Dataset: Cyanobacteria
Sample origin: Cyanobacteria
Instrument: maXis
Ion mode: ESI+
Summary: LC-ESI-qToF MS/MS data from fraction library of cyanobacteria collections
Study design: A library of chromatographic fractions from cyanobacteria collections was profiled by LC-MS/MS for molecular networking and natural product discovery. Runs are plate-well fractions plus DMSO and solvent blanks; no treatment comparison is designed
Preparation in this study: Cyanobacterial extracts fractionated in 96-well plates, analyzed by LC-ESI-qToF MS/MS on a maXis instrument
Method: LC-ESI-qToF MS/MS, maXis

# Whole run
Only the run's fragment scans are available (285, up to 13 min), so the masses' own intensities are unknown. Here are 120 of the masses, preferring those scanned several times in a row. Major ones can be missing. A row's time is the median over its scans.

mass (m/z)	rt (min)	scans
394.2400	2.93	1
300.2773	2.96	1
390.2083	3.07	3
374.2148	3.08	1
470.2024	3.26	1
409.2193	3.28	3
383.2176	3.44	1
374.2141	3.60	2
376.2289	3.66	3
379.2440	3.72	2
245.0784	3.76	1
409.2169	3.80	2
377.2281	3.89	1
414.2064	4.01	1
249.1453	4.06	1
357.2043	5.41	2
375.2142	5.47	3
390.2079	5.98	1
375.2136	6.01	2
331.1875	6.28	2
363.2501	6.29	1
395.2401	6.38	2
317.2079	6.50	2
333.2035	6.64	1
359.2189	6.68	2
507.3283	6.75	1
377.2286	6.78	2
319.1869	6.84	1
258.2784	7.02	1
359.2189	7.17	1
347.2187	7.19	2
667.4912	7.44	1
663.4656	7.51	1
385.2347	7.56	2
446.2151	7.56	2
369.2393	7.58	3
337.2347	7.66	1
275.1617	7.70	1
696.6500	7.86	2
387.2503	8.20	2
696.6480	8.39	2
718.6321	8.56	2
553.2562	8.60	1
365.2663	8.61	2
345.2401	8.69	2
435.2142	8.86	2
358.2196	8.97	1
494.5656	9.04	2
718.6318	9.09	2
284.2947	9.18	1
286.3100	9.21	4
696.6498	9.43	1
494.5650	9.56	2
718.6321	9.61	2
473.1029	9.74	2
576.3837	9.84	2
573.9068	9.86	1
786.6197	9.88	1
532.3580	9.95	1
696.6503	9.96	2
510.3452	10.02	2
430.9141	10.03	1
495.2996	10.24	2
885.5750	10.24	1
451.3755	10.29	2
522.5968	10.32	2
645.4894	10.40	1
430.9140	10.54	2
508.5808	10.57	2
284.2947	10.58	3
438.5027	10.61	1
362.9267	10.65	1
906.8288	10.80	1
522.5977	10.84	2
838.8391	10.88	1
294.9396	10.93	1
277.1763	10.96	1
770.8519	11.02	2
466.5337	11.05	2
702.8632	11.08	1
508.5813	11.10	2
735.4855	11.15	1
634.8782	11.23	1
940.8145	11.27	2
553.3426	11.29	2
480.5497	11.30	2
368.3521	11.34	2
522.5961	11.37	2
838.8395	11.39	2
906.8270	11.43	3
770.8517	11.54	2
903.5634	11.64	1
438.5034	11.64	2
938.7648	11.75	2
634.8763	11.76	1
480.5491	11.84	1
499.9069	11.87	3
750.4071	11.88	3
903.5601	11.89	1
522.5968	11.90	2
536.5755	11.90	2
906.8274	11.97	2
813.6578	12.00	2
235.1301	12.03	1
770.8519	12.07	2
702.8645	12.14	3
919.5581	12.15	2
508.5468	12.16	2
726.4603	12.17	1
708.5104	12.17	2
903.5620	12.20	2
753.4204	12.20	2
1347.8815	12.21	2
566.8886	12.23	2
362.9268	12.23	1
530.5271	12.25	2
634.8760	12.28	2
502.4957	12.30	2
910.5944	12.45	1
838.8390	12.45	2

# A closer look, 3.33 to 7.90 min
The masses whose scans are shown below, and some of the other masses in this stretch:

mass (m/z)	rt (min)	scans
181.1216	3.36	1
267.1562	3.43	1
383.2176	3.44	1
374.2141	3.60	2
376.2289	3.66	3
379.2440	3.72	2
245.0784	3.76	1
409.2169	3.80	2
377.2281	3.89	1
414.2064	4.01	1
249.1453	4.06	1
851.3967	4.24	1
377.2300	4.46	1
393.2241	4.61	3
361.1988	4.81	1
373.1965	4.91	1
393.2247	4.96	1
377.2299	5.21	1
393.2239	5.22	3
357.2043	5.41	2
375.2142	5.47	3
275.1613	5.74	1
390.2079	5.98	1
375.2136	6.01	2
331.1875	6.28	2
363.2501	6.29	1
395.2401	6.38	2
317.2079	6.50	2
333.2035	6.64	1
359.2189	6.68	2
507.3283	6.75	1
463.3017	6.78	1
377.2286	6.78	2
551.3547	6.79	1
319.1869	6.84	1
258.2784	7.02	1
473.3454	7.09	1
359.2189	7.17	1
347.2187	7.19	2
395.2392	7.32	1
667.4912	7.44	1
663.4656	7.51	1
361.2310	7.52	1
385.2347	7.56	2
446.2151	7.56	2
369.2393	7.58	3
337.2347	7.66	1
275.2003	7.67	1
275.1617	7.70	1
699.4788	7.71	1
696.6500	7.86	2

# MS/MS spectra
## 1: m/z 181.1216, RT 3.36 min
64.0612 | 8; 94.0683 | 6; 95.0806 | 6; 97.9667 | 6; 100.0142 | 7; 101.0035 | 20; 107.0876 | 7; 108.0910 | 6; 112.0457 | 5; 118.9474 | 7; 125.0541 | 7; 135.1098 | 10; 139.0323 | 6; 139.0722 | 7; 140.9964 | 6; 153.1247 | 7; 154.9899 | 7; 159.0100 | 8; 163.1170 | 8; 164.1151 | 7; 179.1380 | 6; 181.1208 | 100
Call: Ion formula C11H17O2+; adduct and structure open. This scan alone may not settle the call.

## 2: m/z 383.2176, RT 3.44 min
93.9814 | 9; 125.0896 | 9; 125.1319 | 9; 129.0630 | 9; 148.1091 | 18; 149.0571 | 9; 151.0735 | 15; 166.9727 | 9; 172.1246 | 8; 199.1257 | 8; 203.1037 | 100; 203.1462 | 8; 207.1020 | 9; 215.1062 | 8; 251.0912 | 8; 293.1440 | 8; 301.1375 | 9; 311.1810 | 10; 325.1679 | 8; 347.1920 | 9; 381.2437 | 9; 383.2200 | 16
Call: Tentative composition C22H32NaO4+. This scan alone may not settle the call.
Annotated peaks:
m/z 125.1319 C9H17+
m/z 149.0571 C7H10NaO2+
m/z 203.1037 C11H16NaO2+
m/z 207.1020 C12H15O3+
m/z 301.1375 C16H22NaO4+ (loss of C6H10)
m/z 383.2200 C22H32NaO4+ precursor

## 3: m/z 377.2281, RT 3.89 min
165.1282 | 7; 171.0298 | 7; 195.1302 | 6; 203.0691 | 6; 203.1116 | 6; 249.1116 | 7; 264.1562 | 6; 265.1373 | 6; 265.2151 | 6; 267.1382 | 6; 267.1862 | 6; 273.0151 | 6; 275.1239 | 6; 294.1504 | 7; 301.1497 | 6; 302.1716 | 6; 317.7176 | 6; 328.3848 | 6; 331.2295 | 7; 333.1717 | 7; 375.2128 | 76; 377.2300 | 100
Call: Tentative composition C20H34NaO5+. This scan alone may not settle the call.

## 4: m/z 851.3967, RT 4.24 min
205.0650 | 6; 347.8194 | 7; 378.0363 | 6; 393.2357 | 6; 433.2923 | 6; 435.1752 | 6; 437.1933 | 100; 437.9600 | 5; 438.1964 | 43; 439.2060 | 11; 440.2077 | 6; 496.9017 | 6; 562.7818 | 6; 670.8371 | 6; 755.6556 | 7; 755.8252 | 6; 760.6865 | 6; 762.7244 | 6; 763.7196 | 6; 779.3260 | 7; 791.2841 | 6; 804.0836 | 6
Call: Tentative composition C48H60NaO12+. This scan alone may not settle the call.
Annotated peaks:
m/z 205.0650 C15H9O+
m/z 393.2357 C24H34NaO3+

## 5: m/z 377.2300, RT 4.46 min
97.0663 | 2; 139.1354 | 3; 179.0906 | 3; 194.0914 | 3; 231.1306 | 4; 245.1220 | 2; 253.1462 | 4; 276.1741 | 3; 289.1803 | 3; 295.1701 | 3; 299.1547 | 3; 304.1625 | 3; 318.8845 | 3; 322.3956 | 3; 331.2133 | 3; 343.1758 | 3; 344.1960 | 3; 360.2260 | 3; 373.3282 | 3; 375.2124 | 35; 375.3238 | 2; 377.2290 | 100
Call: Tentative composition C20H34NaO5+. This scan alone may not settle the call.

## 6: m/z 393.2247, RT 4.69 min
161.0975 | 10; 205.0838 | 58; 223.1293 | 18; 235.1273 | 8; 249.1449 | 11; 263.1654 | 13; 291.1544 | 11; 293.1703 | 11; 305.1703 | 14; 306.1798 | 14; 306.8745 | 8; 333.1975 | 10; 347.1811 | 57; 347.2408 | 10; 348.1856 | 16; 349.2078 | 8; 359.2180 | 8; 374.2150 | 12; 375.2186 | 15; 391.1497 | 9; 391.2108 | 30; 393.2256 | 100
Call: Tentative composition C20H34NaO6+. This scan alone may not settle the call.

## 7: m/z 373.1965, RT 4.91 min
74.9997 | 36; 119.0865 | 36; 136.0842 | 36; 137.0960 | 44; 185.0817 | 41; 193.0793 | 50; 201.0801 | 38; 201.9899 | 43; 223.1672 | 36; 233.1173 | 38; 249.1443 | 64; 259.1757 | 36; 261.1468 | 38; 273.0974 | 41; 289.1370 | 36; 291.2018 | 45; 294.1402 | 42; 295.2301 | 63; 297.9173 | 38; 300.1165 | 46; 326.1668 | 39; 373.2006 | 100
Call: Tentative composition C20H30NaO5+. This scan alone may not settle the call. Much of the strong signal is not assigned to this ion.

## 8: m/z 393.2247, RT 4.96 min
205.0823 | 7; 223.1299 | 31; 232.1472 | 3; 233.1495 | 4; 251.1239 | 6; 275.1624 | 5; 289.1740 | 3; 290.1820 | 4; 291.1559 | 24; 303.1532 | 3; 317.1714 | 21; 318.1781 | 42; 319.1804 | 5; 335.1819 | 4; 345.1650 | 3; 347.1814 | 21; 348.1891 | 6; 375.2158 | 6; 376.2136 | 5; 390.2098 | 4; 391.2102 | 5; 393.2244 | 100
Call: Tentative composition C20H34NaO6+.
Annotated peaks:
m/z 205.0823 C10H14NaO3+
m/z 223.1299 C11H20NaO3+
m/z 233.1495 C13H22NaO2+
m/z 251.1239 C12H20NaO4+
m/z 289.1740 C16H26NaO3+
m/z 303.1532 C16H24NaO4+ (loss of C4H10O2)
m/z 347.1814 C18H28NaO5+ (loss of C2H6O)
m/z 375.2158 C20H32NaO5+ (loss of H2O)
m/z 393.2244 C20H34NaO6+ precursor

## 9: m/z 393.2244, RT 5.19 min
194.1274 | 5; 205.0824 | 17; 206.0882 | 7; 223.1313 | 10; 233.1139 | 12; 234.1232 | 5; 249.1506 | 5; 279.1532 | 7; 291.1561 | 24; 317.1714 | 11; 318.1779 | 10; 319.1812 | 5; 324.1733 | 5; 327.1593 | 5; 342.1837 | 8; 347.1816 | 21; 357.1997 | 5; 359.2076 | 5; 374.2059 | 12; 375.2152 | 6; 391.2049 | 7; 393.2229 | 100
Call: Tentative composition C20H34NaO6+. This scan alone may not settle the call.
Annotated peaks:
m/z 205.0824 C10H14NaO3+
m/z 233.1139 C12H18NaO3+
m/z 249.1506 C15H21O3+
m/z 279.1532 C14H24NaO4+
m/z 347.1816 C18H28NaO5+ (loss of C2H6O)
m/z 375.2152 C20H32NaO5+ (loss of H2O)
m/z 393.2229 C20H34NaO6+ precursor

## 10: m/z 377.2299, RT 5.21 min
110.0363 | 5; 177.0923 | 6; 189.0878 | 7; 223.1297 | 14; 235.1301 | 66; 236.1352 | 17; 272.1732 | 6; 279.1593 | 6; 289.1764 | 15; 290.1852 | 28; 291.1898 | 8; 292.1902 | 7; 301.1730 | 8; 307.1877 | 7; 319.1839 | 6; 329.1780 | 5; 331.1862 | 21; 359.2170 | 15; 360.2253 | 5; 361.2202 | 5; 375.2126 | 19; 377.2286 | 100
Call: Tentative composition C20H34NaO5+.
Annotated peaks:
m/z 177.0923 C11H13O2+
m/z 189.0878 C10H14NaO2+
m/z 223.1297 C11H20NaO3+
m/z 331.1862 C18H28NaO4+ (loss of C2H6O)
m/z 359.2170 C20H32NaO4+ (loss of H2O)
m/z 377.2286 C20H34NaO5+ precursor

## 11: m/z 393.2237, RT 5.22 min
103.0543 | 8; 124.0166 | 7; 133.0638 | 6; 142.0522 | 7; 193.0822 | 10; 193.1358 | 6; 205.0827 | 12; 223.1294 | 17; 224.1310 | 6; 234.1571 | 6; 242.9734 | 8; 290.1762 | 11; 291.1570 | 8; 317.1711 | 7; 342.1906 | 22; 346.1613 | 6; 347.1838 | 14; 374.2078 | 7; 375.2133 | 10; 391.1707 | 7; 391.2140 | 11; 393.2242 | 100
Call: Tentative composition C20H34NaO6+. This scan alone may not settle the call.
Annotated peaks:
m/z 103.0543 C8H7+
m/z 193.0822 C9H14NaO3+
m/z 205.0827 C10H14NaO3+
m/z 223.1294 C11H20NaO3+
m/z 347.1838 C18H28NaO5+ (loss of C2H6O)
m/z 375.2133 C20H32NaO5+ (loss of H2O)
m/z 393.2242 C20H34NaO6+ precursor

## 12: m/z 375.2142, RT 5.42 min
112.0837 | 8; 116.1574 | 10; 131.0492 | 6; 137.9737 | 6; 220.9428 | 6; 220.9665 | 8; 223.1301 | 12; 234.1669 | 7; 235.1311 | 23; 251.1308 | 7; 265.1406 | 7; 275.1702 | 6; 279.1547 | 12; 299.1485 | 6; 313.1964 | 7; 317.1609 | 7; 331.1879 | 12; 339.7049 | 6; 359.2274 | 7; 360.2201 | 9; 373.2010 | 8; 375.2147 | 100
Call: Tentative composition C20H32NaO5+.

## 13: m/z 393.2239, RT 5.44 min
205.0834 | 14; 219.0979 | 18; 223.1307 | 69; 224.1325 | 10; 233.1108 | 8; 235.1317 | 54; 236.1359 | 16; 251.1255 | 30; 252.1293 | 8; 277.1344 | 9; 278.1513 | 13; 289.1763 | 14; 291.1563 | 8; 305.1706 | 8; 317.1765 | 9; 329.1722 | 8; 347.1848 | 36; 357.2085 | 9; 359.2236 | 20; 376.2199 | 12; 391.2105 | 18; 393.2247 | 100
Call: Tentative composition C20H34NaO6+. This scan alone may not settle the call.
Annotated peaks:
m/z 219.0979 C11H16NaO3+
m/z 305.1706 C16H26NaO4+ (loss of C4H8O2)
m/z 347.1848 C18H28NaO5+ (loss of C2H6O)
m/z 393.2247 C20H34NaO6+ precursor

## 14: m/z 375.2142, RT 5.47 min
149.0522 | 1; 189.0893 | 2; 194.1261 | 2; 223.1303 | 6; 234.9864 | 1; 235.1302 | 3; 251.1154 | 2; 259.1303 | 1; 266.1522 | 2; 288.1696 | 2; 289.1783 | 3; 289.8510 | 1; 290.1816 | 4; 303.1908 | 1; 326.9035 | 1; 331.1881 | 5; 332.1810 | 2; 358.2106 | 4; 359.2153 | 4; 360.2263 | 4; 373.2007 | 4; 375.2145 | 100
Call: Tentative composition C20H32NaO5+.
Annotated peaks:
m/z 259.1303 C14H20NaO3+
m/z 303.1908 C17H28NaO3+ (loss of C3H4O2)
m/z 375.2145 C20H32NaO5+ precursor

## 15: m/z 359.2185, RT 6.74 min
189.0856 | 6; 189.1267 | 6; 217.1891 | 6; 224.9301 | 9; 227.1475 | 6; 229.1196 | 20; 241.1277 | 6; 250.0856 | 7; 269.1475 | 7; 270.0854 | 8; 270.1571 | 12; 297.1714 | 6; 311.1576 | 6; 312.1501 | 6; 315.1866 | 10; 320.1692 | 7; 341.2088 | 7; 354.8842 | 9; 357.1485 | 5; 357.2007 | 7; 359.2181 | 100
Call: Ion formula C20H32NaO4+; adduct and structure open. This scan alone may not settle the call.

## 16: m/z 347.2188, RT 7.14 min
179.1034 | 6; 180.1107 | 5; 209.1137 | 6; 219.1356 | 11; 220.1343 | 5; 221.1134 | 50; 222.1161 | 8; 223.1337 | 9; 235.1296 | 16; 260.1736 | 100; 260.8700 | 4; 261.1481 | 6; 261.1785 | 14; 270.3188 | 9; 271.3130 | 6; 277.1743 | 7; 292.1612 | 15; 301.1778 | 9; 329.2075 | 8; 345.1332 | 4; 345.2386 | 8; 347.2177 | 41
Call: Tentative composition C21H31O4+. This scan alone may not settle the call. Much of the strong signal is not assigned to this ion.

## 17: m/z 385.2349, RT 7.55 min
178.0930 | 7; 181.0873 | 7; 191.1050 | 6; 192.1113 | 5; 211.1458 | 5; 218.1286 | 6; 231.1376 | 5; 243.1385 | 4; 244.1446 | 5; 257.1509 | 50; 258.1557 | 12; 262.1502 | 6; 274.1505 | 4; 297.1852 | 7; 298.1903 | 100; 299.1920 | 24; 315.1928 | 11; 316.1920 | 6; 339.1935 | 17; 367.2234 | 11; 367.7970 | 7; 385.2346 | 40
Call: Tentative composition C22H34NaO4+. This scan alone may not settle the call.
Annotated peaks:
m/z 181.0873 C10H13O3+
m/z 243.1385 C16H19O2+
m/z 339.1935 C20H28NaO3+ (loss of C2H6O)
m/z 367.2234 C22H32NaO3+ (loss of H2O)
m/z 385.2346 C22H34NaO4+ precursor

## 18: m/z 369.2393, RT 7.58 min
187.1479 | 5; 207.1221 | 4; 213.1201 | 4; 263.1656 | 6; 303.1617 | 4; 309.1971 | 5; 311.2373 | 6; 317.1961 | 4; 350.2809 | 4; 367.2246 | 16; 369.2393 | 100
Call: Ion formula C22H34NaO3+; adduct and structure open. This scan alone may not settle the call.

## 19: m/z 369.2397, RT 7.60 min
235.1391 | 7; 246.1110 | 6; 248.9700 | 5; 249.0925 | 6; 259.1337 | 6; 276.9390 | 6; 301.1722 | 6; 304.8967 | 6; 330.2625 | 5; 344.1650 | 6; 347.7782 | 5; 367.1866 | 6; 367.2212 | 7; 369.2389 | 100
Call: Tentative composition C22H34NaO3+. This scan alone may not settle the call.

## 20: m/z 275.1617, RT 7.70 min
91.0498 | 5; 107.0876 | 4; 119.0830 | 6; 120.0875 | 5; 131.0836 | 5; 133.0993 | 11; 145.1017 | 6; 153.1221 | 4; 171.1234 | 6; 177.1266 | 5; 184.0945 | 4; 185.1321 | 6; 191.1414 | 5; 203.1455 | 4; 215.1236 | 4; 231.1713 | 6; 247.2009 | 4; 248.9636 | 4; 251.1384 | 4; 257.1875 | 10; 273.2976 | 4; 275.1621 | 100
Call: Tentative composition C15H24NaO3+.

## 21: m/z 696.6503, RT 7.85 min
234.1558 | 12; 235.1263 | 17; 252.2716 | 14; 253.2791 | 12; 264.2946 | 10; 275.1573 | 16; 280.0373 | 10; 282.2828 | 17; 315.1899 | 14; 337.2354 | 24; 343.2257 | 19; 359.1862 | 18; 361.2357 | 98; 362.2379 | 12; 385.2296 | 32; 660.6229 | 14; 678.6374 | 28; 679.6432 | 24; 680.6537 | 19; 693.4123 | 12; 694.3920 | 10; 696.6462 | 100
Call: Tentative composition C43H86NO5+.

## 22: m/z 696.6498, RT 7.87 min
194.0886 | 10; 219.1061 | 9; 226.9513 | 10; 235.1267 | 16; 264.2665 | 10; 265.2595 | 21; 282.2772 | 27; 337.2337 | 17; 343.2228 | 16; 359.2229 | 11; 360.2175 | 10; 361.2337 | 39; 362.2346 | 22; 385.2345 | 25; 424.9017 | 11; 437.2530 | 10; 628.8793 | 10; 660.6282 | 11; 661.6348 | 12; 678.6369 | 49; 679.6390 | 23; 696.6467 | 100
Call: Tentative composition C43H86NO5+.

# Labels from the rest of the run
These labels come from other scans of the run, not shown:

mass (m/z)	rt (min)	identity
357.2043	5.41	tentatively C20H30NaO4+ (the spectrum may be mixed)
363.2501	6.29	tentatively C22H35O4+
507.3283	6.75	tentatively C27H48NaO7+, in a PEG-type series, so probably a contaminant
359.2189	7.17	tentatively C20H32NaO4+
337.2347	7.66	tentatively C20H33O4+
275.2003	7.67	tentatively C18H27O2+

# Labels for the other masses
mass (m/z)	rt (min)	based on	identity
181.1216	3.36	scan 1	probably C11H17O2+
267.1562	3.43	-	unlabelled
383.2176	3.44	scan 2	tentatively C22H32NaO4+
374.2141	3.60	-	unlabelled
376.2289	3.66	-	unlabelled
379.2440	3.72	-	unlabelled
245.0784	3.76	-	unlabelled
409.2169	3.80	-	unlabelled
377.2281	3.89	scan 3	tentatively C20H34NaO5+
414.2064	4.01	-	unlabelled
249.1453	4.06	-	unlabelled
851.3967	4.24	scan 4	tentatively C48H60NaO12+
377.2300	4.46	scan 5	tentatively C20H34NaO5+
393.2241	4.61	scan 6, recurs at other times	tentatively C20H34NaO6+ (perhaps background, or a peak's tail)
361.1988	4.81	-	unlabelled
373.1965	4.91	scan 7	tentatively C20H30NaO5+ (the spectrum may be mixed)
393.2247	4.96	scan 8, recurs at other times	tentatively C20H34NaO6+ (perhaps background, or a peak's tail)
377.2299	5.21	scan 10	tentatively C20H34NaO5+
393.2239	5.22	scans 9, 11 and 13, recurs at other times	tentatively C20H34NaO6+ (perhaps background, or a peak's tail)
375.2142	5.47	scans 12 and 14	tentatively C20H32NaO5+
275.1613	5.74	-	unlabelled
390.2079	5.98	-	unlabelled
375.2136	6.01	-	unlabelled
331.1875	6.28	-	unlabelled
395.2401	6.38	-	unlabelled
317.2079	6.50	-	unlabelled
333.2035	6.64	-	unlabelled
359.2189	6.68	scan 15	probably C20H32NaO4+
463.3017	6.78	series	probably an ethoxylated polymer, one of a series with steps of C2H4O
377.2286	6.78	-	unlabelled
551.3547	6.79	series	probably an ethoxylated polymer, one of a series with steps of C2H4O
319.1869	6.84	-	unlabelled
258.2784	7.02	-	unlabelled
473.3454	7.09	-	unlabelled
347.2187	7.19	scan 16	tentatively C21H31O4+ (the spectrum may be mixed)
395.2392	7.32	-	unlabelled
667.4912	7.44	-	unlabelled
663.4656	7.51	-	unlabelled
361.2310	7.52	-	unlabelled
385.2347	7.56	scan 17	tentatively C22H34NaO4+
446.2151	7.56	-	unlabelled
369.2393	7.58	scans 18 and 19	probably C22H34NaO3+
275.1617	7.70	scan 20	tentatively C15H24NaO3+
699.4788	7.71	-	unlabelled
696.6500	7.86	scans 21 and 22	tentatively C43H86NO5+